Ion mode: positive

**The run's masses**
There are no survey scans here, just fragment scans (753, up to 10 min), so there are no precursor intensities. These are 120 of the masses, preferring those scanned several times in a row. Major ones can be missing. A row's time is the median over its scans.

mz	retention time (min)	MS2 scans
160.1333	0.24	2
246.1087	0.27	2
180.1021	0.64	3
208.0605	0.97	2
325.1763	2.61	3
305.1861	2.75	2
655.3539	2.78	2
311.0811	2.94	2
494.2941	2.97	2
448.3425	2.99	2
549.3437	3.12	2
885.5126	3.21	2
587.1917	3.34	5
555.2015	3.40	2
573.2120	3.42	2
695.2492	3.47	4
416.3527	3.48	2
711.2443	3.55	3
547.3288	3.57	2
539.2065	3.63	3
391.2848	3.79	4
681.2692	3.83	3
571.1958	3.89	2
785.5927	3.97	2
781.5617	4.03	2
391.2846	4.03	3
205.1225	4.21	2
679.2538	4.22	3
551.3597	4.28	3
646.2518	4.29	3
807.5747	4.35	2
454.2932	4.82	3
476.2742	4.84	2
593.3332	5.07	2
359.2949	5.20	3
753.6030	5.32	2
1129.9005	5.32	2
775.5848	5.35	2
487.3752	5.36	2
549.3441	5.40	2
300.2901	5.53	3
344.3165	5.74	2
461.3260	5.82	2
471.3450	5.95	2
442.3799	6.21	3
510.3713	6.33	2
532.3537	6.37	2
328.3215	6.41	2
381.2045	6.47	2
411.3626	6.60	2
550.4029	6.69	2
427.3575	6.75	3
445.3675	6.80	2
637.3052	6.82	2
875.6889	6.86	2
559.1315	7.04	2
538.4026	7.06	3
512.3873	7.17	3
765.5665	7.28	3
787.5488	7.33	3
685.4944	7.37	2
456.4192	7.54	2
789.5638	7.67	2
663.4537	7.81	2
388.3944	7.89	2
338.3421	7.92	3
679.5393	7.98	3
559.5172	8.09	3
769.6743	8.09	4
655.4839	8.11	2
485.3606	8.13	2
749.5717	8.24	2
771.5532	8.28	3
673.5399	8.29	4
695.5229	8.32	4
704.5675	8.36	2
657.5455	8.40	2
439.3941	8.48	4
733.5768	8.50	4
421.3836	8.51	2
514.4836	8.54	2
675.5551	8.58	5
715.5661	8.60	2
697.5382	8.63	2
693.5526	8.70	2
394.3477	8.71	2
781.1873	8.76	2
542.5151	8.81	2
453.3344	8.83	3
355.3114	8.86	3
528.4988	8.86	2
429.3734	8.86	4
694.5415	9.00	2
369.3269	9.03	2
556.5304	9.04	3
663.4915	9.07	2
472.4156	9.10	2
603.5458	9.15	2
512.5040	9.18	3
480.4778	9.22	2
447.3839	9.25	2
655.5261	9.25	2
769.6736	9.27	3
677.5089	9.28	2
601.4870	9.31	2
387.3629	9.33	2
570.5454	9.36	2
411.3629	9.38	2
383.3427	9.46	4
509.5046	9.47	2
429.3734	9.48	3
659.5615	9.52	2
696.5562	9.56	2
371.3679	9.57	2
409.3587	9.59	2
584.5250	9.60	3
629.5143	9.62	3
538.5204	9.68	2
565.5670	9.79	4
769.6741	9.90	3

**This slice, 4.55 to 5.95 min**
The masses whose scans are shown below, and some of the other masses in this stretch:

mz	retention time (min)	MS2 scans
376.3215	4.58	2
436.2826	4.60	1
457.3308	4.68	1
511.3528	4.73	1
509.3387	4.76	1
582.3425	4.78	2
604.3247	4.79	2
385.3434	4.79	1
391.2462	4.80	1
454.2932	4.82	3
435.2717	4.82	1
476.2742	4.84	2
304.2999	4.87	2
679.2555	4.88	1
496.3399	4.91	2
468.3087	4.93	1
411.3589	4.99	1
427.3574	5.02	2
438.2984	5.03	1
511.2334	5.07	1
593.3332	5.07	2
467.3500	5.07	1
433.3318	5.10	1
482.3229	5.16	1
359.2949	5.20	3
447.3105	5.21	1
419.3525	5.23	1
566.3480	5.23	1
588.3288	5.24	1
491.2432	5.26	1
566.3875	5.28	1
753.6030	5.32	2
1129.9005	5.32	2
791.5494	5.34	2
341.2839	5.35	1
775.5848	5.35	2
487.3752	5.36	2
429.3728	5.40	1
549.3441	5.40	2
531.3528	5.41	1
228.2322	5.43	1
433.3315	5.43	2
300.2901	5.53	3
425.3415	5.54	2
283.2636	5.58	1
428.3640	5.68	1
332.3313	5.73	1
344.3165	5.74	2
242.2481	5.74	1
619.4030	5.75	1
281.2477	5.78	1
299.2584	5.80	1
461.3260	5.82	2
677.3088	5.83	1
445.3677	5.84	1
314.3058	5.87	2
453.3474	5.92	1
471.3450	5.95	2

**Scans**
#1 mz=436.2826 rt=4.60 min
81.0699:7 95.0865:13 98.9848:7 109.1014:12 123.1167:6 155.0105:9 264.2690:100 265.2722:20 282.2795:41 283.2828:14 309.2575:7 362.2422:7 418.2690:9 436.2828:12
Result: Level 3: related to LPE O-18:2, with -C2H4 (-28.0313 Da). Formula C21H42NO6P, [M+H]+. The scaffold is a hypothesis.
Assigned peaks: 81.0699 C6H9+ | 95.0865 C7H11+ | 98.9848 H4O4P+ | 109.1014 C8H13+ | 123.1167 C9H15+ | 155.0105 C3H8O5P+ | 264.2690 C18H34N+ | 282.2795 C18H36NO+ | 436.2828 C21H43NO6P+ (precursor)

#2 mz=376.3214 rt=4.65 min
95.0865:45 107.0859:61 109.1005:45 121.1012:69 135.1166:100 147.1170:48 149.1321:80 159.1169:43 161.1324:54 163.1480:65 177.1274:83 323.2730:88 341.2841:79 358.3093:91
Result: Tentatively CC(CCC(N)=O)C1CCC2C3CCC4CC(O)CCC4(C)C3CCC12C or a related isomer (C24H41NO2, [M+H]+). Confidence 0.52.
Assigned peaks: 95.0865 C7H11+ | 107.0859 C8H11+ | 109.1005 C8H13+ | 121.1012 C9H13+ | 135.1166 C10H15+ | 147.1170 C11H15+ | 149.1321 C11H17+ | 159.1169 C12H15+ | 161.1324 C12H17+ | 163.1480 C12H19+ | 177.1274 C12H17O+ | 323.2730 C24H35+ loss of 2 H2O + NH3 | 341.2841 C24H37O+ loss of H2O + NH3
Candidates for C24H41NO2 [M+H]+, with the chance of each: 0.36 CC(CCC(N)=O)C1CCC2C3CCC4CC(O)CCC4(C)C3CCC12C | 0.13 CC(CCC(N)=O)C1CCC2C3C(O)CC4CCCCC4(C)C3CCC12C | 0.51 other

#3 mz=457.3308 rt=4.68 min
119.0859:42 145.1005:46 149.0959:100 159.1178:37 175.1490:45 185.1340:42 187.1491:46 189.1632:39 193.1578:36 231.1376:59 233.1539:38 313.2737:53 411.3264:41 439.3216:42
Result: Ion C29H45O4+, likely [M+H]+ of C29H44O4; structure open. Confidence 0.83.
Assigned peaks: 119.0859 C9H11+ | 145.1005 C11H13+ | 149.0959 C10H13O+ | 159.1178 C12H15+ | 175.1490 C13H19+ | 187.1491 C14H19+ | 189.1632 C14H21+ | 231.1376 C15H19O2+ | 233.1539 C15H21O2+ | 313.2737 C19H37O3+ | 411.3264 C28H43O2+ loss of CH2O2 | 439.3216 C29H43O3+ loss of H2O
Candidates for C29H44O4 [M+H]+, with the chance of each: 0.11 30-Norhederagenin, C=C1CCC2(C(=O)O)CCC3(C)C(=CCC4C5(C)CCC(O)C(C)(CO)C5CCC43C)C2C1 | 0.04 CC(C)=CCCC1=C2C(CC3(C)C2CC(O)C2C4(C)CCC(O)C(C)C4CCC23C)OC1=O | 0.85 other

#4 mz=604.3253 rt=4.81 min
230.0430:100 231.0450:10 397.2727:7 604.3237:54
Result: Tentative formulas, best first: C29H51NO10P+, score 0.71; C34H47NNaO7+, score 0.09. Top candidate: [M+H]+ of C29H50NO10P. Under C29H51NO10P+: assigned ions: 397.2727 C19H42O6P+, 230.0430 C5H13NO7P+.

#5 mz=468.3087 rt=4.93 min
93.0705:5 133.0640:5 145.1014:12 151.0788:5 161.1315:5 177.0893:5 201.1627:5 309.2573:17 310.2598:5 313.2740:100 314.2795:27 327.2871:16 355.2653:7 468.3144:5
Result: The ion is C22H47NO7P+. This scan alone may not settle the call. Confidence 0.91.
Assigned peaks: 93.0705 C7H9+ | 133.0640 C9H9O+ | 145.1014 C11H13+ | 313.2740 C19H37O3+ | 468.3144 C22H47NO7P+ (precursor)

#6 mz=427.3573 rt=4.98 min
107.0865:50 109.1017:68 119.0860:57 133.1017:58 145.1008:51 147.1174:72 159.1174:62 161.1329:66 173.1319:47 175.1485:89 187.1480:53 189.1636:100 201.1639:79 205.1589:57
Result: The ion is C29H47O2+. Confidence 1.00.
Assigned peaks: 107.0865 C8H11+ | 109.1017 C8H13+ | 119.0860 C9H11+ | 133.1017 C10H13+ | 145.1008 C11H13+ | 147.1174 C11H15+ | 159.1174 C12H15+ | 161.1329 C12H17+ | 173.1319 C13H17+ | 175.1485 C13H19+ | 187.1480 C14H19+ | 189.1636 C14H21+ | 201.1639 C15H21+ | 205.1589 C14H21O+

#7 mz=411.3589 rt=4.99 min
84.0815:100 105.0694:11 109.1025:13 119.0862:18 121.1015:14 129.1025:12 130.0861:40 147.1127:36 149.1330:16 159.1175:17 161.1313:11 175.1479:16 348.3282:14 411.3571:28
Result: Likely the lipid FA 18:1 amide of lysine (C24H46N2O3, [M+H]+). Confidence 0.82.
Assigned peaks: 84.0815 C5H10N+ | 105.0694 C8H9+ | 119.0862 C9H11+ | 121.1015 C9H13+ | 129.1025 C6H13N2O+ | 130.0861 C6H12NO2+ | 147.1127 C6H15N2O2+ | 149.1330 C11H17+ | 159.1175 C12H15+ | 175.1479 C13H19+ | 411.3571 C24H47N2O3+ (precursor)

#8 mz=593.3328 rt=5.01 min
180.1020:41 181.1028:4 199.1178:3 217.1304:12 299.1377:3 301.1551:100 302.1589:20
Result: The ion is C33H45N4O6+. Confidence 1.00.
Assigned peaks: 180.1020 C10H14NO2+ | 217.1304 C8H17N4O3+ | 301.1551 C17H21N2O3+

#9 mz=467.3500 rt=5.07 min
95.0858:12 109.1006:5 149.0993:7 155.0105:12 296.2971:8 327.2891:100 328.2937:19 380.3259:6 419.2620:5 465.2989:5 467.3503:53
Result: Ion formula probably C29H48NaO3+. This scan alone may not settle the call. Confidence 0.78.
Assigned peaks: 95.0858 C7H11+ | 109.1006 C8H13+ | 327.2891 C20H39O3+ | 467.3503 C29H48NaO3+ (precursor)

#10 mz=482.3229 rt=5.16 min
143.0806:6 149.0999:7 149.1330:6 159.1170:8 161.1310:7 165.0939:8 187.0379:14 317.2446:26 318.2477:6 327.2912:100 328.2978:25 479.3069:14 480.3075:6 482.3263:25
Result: Fragments with one fitting formula: 159.1170 C12H15+, 149.1330 C11H17+.

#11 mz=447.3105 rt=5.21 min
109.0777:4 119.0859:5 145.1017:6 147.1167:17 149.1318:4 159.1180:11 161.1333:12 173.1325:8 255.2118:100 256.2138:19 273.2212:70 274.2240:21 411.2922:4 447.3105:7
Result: Ion C27H43O5+, likely [M+H]+ of C27H42O5; structure open. Confidence 0.96.
Assigned peaks: 119.0859 C9H11+ | 145.1017 C11H13+ | 147.1167 C11H15+ | 149.1318 C11H17+ | 159.1180 C12H15+ | 161.1333 C12H17+ | 173.1325 C13H17+ | 255.2118 C19H27+ | 273.2212 C19H29O+ | 447.3105 C27H43O5+ (precursor)

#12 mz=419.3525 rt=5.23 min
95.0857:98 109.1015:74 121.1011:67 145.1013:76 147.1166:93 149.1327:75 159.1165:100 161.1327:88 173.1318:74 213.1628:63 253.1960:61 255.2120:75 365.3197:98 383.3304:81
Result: The ion is C27H47O3+. Confidence 1.00. Class: Steroids and steroid derivatives.
Assigned peaks: 95.0857 C7H11+ | 109.1015 C8H13+ | 121.1011 C9H13+ | 145.1013 C11H13+ | 147.1166 C11H15+ | 149.1327 C11H17+ | 159.1165 C12H15+ | 161.1327 C12H17+ | 173.1318 C13H17+ | 365.3197 C27H41+ loss of 3 H2O | 383.3304 C27H43O+ loss of 2 H2O

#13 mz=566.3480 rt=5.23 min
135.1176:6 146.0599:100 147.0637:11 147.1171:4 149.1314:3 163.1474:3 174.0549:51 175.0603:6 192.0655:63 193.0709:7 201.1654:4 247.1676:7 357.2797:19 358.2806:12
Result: Ion C34H48NO6+, likely [M+H]+ of C34H47NO6; structure open. Confidence 0.90.
Assigned peaks: 135.1176 C10H15+ | 146.0599 C9H8NO+ | 174.0549 C10H8NO2+ | 192.0655 C10H10NO3+ | 357.2797 C24H37O2+
Candidates for C34H47NO6 [M+H]+, with the chance of each: 0.17 CC(CCC(=O)O)C1CCC2C3C(O)CC4CC(OC(=O)CC5C(=O)Nc6ccccc65)CCC4(C)C3CCC12C (in silico) | 0.05 CC(CCC(=O)O)C1CCC2C3CC(O)C4CC(OC(=O)CC5C(=O)Nc6ccccc65)CCC4(C)C3CCC12C (in silico) | 0.78 other

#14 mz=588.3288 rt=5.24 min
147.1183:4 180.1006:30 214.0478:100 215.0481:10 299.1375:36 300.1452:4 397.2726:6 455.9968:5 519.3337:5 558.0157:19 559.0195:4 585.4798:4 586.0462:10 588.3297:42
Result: Elutes with scan 13, and the two masses fit one molecule, C34H47NO6, as [M+H]+ there and [M+Na]+ here. That would make the ion C34H47NNaO6+.
Assigned peaks: 180.1006 C8H15NNaO2+ | 214.0478 C10H9NNaO3+ | 299.1375 C14H21NO6+• | 397.2726 C24H38NaO3+ | 588.3297 C34H47NNaO6+ (precursor)

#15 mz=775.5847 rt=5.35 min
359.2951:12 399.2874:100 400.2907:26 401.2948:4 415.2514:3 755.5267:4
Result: The ion is C48H80NaO6+. This ion alone may not settle the call. Confidence 0.96.
Assigned peaks: 359.2951 C24H39O2+ | 399.2874 C24H40NaO3+

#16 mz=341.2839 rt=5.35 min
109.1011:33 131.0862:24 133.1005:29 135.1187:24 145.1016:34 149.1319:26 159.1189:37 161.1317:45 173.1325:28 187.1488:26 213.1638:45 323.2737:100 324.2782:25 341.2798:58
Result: Mass differences fit H2O to 323.2737. Fragments with one fitting formula: 173.1325 C13H17+, 145.1016 C11H13+, 131.0862 C10H11+, 109.1011 C8H13+.

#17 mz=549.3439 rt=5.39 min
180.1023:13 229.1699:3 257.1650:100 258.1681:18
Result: Tentative formulas, best first: C32H45N4O4+, score 0.22.

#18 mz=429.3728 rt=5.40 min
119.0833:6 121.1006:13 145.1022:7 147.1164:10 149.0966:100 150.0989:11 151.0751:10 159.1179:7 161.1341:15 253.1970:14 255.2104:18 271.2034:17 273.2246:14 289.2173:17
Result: The ion is C29H49O2+. Confidence 0.91.
Assigned peaks: 121.1006 C9H13+ | 145.1022 C11H13+ | 147.1164 C11H15+ | 149.0966 C10H13O+ | 151.0751 C9H11O2+ | 159.1179 C12H15+ | 255.2104 C19H27+ | 289.2173 C19H29O2+

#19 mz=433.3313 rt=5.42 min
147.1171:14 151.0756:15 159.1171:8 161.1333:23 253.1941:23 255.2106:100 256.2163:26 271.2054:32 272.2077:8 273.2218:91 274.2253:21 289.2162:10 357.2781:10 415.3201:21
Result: The ion is C27H45O4+. Confidence 1.00.
Assigned peaks: 147.1171 C11H15+ | 151.0756 C9H11O2+ | 159.1171 C12H15+ | 161.1333 C12H17+ | 255.2106 C19H27+ | 271.2054 C19H27O+ | 273.2218 C19H29O+ | 289.2162 C19H29O2+ | 357.2781 C24H37O2+ loss of C3H8O2 | 415.3201 C27H43O3+ loss of H2O

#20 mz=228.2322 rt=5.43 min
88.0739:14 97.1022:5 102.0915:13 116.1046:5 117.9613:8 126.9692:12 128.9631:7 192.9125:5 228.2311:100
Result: Ion C14H30NO+, likely [M+H]+ of C14H29NO; structure open.

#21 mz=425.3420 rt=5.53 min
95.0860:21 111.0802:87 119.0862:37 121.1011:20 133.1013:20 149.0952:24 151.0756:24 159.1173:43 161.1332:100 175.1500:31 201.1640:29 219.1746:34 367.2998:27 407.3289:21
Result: The ion is C29H45O2+. Confidence 1.00.
Assigned peaks: 95.0860 C7H11+ | 111.0802 C7H11O+ | 119.0862 C9H11+ | 121.1011 C9H13+ | 133.1013 C10H13+ | 151.0756 C9H11O2+ | 159.1173 C12H15+ | 161.1332 C12H17+ | 201.1640 C15H21+ | 219.1746 C15H23O+ | 367.2998 C26H39O+ loss of C3H6O

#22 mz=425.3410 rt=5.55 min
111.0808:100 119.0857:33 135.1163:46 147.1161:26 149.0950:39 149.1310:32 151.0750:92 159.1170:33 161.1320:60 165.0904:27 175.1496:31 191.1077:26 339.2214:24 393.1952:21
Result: The ion is C29H45O2+. This scan alone may not settle the call. Confidence 0.97.
Assigned peaks: 111.0808 C7H11O+ | 119.0857 C9H11+ | 135.1163 C10H15+ | 147.1161 C11H15+ | 151.0750 C9H11O2+ | 159.1170 C12H15+ | 161.1320 C12H17+ | 165.0904 C10H13O2+ | 191.1077 C12H15O2+

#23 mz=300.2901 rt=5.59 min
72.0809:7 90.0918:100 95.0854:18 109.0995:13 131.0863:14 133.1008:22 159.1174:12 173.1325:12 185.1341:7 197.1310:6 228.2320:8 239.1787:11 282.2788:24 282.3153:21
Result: Ion C18H38NO2+, likely [M+H]+ of C18H37NO2; structure open. Confidence 0.81.
Assigned peaks: 72.0809 C4H10N+ | 90.0918 C4H12NO+ | 95.0854 C7H11+ | 133.1008 C10H13+ | 228.2320 C14H30NO+ loss of C4H8O | 282.2788 C18H36NO+ loss of H2O

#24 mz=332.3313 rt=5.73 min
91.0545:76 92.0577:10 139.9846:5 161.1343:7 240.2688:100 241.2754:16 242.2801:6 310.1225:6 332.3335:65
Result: Benzyl-dimethyl-tetradecylammonium, CCCCCCCCCCCCCC[N+](C)(C)Cc1ccccc1 or a close isomer (C23H42N, [M]+). Confidence 0.96.
Assigned peaks: 91.0545 C7H7+ | 240.2688 C16H34N+ loss of C7H8 | 332.3335 C23H42N+ (precursor)

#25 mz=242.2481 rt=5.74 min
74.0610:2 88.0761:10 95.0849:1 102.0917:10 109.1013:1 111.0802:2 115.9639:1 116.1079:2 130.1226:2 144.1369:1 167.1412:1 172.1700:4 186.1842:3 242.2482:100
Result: Ion C15H32NO+, likely [M+H]+ of C15H31NO; structure open. Confidence 0.95.
Assigned peaks: 74.0610 C3H8NO+ | 88.0761 C4H10NO+ | 95.0849 C7H11+ | 102.0917 C5H12NO+ | 109.1013 C8H13+ | 111.0802 C7H11O+ | 116.1079 C6H14NO+ | 130.1226 C7H16NO+ | 172.1700 C10H22NO+ loss of C5H10 | 242.2482 C15H32NO+ (precursor)

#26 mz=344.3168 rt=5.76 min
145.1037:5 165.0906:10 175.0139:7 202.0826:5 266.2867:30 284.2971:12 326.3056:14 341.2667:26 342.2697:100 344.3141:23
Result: Ion formula probably C20H42NO3+.

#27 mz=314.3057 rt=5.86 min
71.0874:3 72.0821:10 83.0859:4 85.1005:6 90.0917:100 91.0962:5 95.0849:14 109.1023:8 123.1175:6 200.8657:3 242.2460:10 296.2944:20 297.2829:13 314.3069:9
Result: Tentatively Heptadecanoyl Ethanolamide, CCCCCCCCCCCCCCCCC(=O)NCCO or a related isomer (C19H39NO2, [M+H]+). The call may need more than this one scan. Confidence 0.58.
Assigned peaks: 85.1005 C6H13+ | 90.0917 C4H12NO+ | 95.0849 C7H11+ | 109.1023 C8H13+ | 123.1175 C9H15+ | 296.2944 C19H38NO+ loss of H2O | 314.3069 C19H40NO2+ (precursor)
Candidates for C19H39NO2 [M+H]+, with the chance of each: 0.16 Heptadecanoyl Ethanolamide, CCCCCCCCCCCCCCCCC(=O)NCCO | 0.09 N-(3-hydroxypropyl)hexadecanamide, CCCCCCCCCCCCCCCC(=O)NCCCO | 0.75 other

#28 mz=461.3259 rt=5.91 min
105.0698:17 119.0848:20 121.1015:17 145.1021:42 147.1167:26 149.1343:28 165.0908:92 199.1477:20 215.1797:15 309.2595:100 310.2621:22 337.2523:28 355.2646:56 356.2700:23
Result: Ion C28H45O5+, likely [M+H]+ of C28H44O5; structure open.

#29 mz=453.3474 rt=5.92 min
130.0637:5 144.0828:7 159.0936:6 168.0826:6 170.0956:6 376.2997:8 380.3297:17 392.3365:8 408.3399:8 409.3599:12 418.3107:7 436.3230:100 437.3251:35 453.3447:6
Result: Ion formula probably C29H45N2O2+.

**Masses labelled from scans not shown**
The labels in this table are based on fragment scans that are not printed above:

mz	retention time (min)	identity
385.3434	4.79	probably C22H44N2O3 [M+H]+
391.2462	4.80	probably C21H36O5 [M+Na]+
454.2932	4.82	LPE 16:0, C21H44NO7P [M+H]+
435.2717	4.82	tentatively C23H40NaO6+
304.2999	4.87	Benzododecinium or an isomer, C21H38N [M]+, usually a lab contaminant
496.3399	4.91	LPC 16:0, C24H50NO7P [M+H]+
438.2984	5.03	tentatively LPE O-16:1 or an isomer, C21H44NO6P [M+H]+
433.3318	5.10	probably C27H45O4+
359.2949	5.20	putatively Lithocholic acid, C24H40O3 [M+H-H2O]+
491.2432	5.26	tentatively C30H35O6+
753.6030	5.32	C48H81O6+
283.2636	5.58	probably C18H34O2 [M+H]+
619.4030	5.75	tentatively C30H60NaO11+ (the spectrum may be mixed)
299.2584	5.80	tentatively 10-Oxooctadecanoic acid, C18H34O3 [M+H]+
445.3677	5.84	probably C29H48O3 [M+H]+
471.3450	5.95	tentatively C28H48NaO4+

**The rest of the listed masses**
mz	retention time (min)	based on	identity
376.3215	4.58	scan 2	tentatively CC(CCC(N)=O)C1CCC2C3CCC4CC(O)CCC4(C)C3CCC12C or an isomer, C24H41NO2 [M+H]+
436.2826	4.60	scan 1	probably C21H42NO6P [M+H]+
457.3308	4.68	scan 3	probably C29H44O4 [M+H]+
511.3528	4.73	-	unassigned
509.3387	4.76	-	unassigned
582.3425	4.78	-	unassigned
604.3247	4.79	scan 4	unassigned
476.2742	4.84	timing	probably [M+Na]+ of the molecule that gives 454.2932 (LPE 16:0)
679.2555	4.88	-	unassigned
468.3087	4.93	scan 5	probably C22H47NO7P+
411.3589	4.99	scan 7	likely FA 18:1 amide of lysine, C24H46N2O3 [M+H]+
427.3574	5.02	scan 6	C29H47O2+
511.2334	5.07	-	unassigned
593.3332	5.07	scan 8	C33H45N4O6+
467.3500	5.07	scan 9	tentatively C29H48NaO3+
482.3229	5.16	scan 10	unassigned
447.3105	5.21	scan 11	probably C27H42O5 [M+H]+
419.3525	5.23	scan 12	C27H47O3+
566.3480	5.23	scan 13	probably C34H47NO6 [M+H]+
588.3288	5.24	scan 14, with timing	probably [M+Na]+ of the molecule that gives 566.3480 (C34H47NO6)
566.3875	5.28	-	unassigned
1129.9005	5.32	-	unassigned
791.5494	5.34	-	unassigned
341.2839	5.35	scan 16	unassigned
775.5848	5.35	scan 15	probably C48H80NaO6+
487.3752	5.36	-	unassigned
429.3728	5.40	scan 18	C29H49O2+
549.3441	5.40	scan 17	unassigned
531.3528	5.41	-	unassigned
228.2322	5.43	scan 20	probably C14H29NO [M+H]+
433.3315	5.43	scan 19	C27H45O4+
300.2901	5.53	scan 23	probably C18H37NO2 [M+H]+
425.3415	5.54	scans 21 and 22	C29H45O2+
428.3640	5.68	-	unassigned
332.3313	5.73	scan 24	Benzyl-dimethyl-tetradecylammonium or an isomer, C23H42N [M]+, usually a lab contaminant
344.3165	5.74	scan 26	tentatively C20H42NO3+
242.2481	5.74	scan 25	probably C15H31NO [M+H]+
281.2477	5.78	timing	probably [M+H-H2O]+ of the molecule that gives 299.2584 (tentatively 10-Oxooctadecanoic acid)
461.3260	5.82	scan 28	probably C28H44O5 [M+H]+
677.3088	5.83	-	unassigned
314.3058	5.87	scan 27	tentatively Heptadecanoyl Ethanolamide or an isomer, C19H39NO2 [M+H]+
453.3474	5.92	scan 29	tentatively C29H45N2O2+

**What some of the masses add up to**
- At 4.82 min, 2 masses probably come from one molecule, LPE 16:0 (C21H44NO7P): 454.2932 [M+H]+ and 476.2742 [M+Na]+.
- At 5.23 min, 2 masses probably come from one molecule, C34H47NO6: 566.3480 [M+H]+ and 588.3288 [M+Na]+.
- At 5.80 min, 2 masses probably come from one molecule, tentatively 10-Oxooctadecanoic acid (C18H34O3): 299.2584 [M+H]+ and 281.2477 [M+H-H2O]+.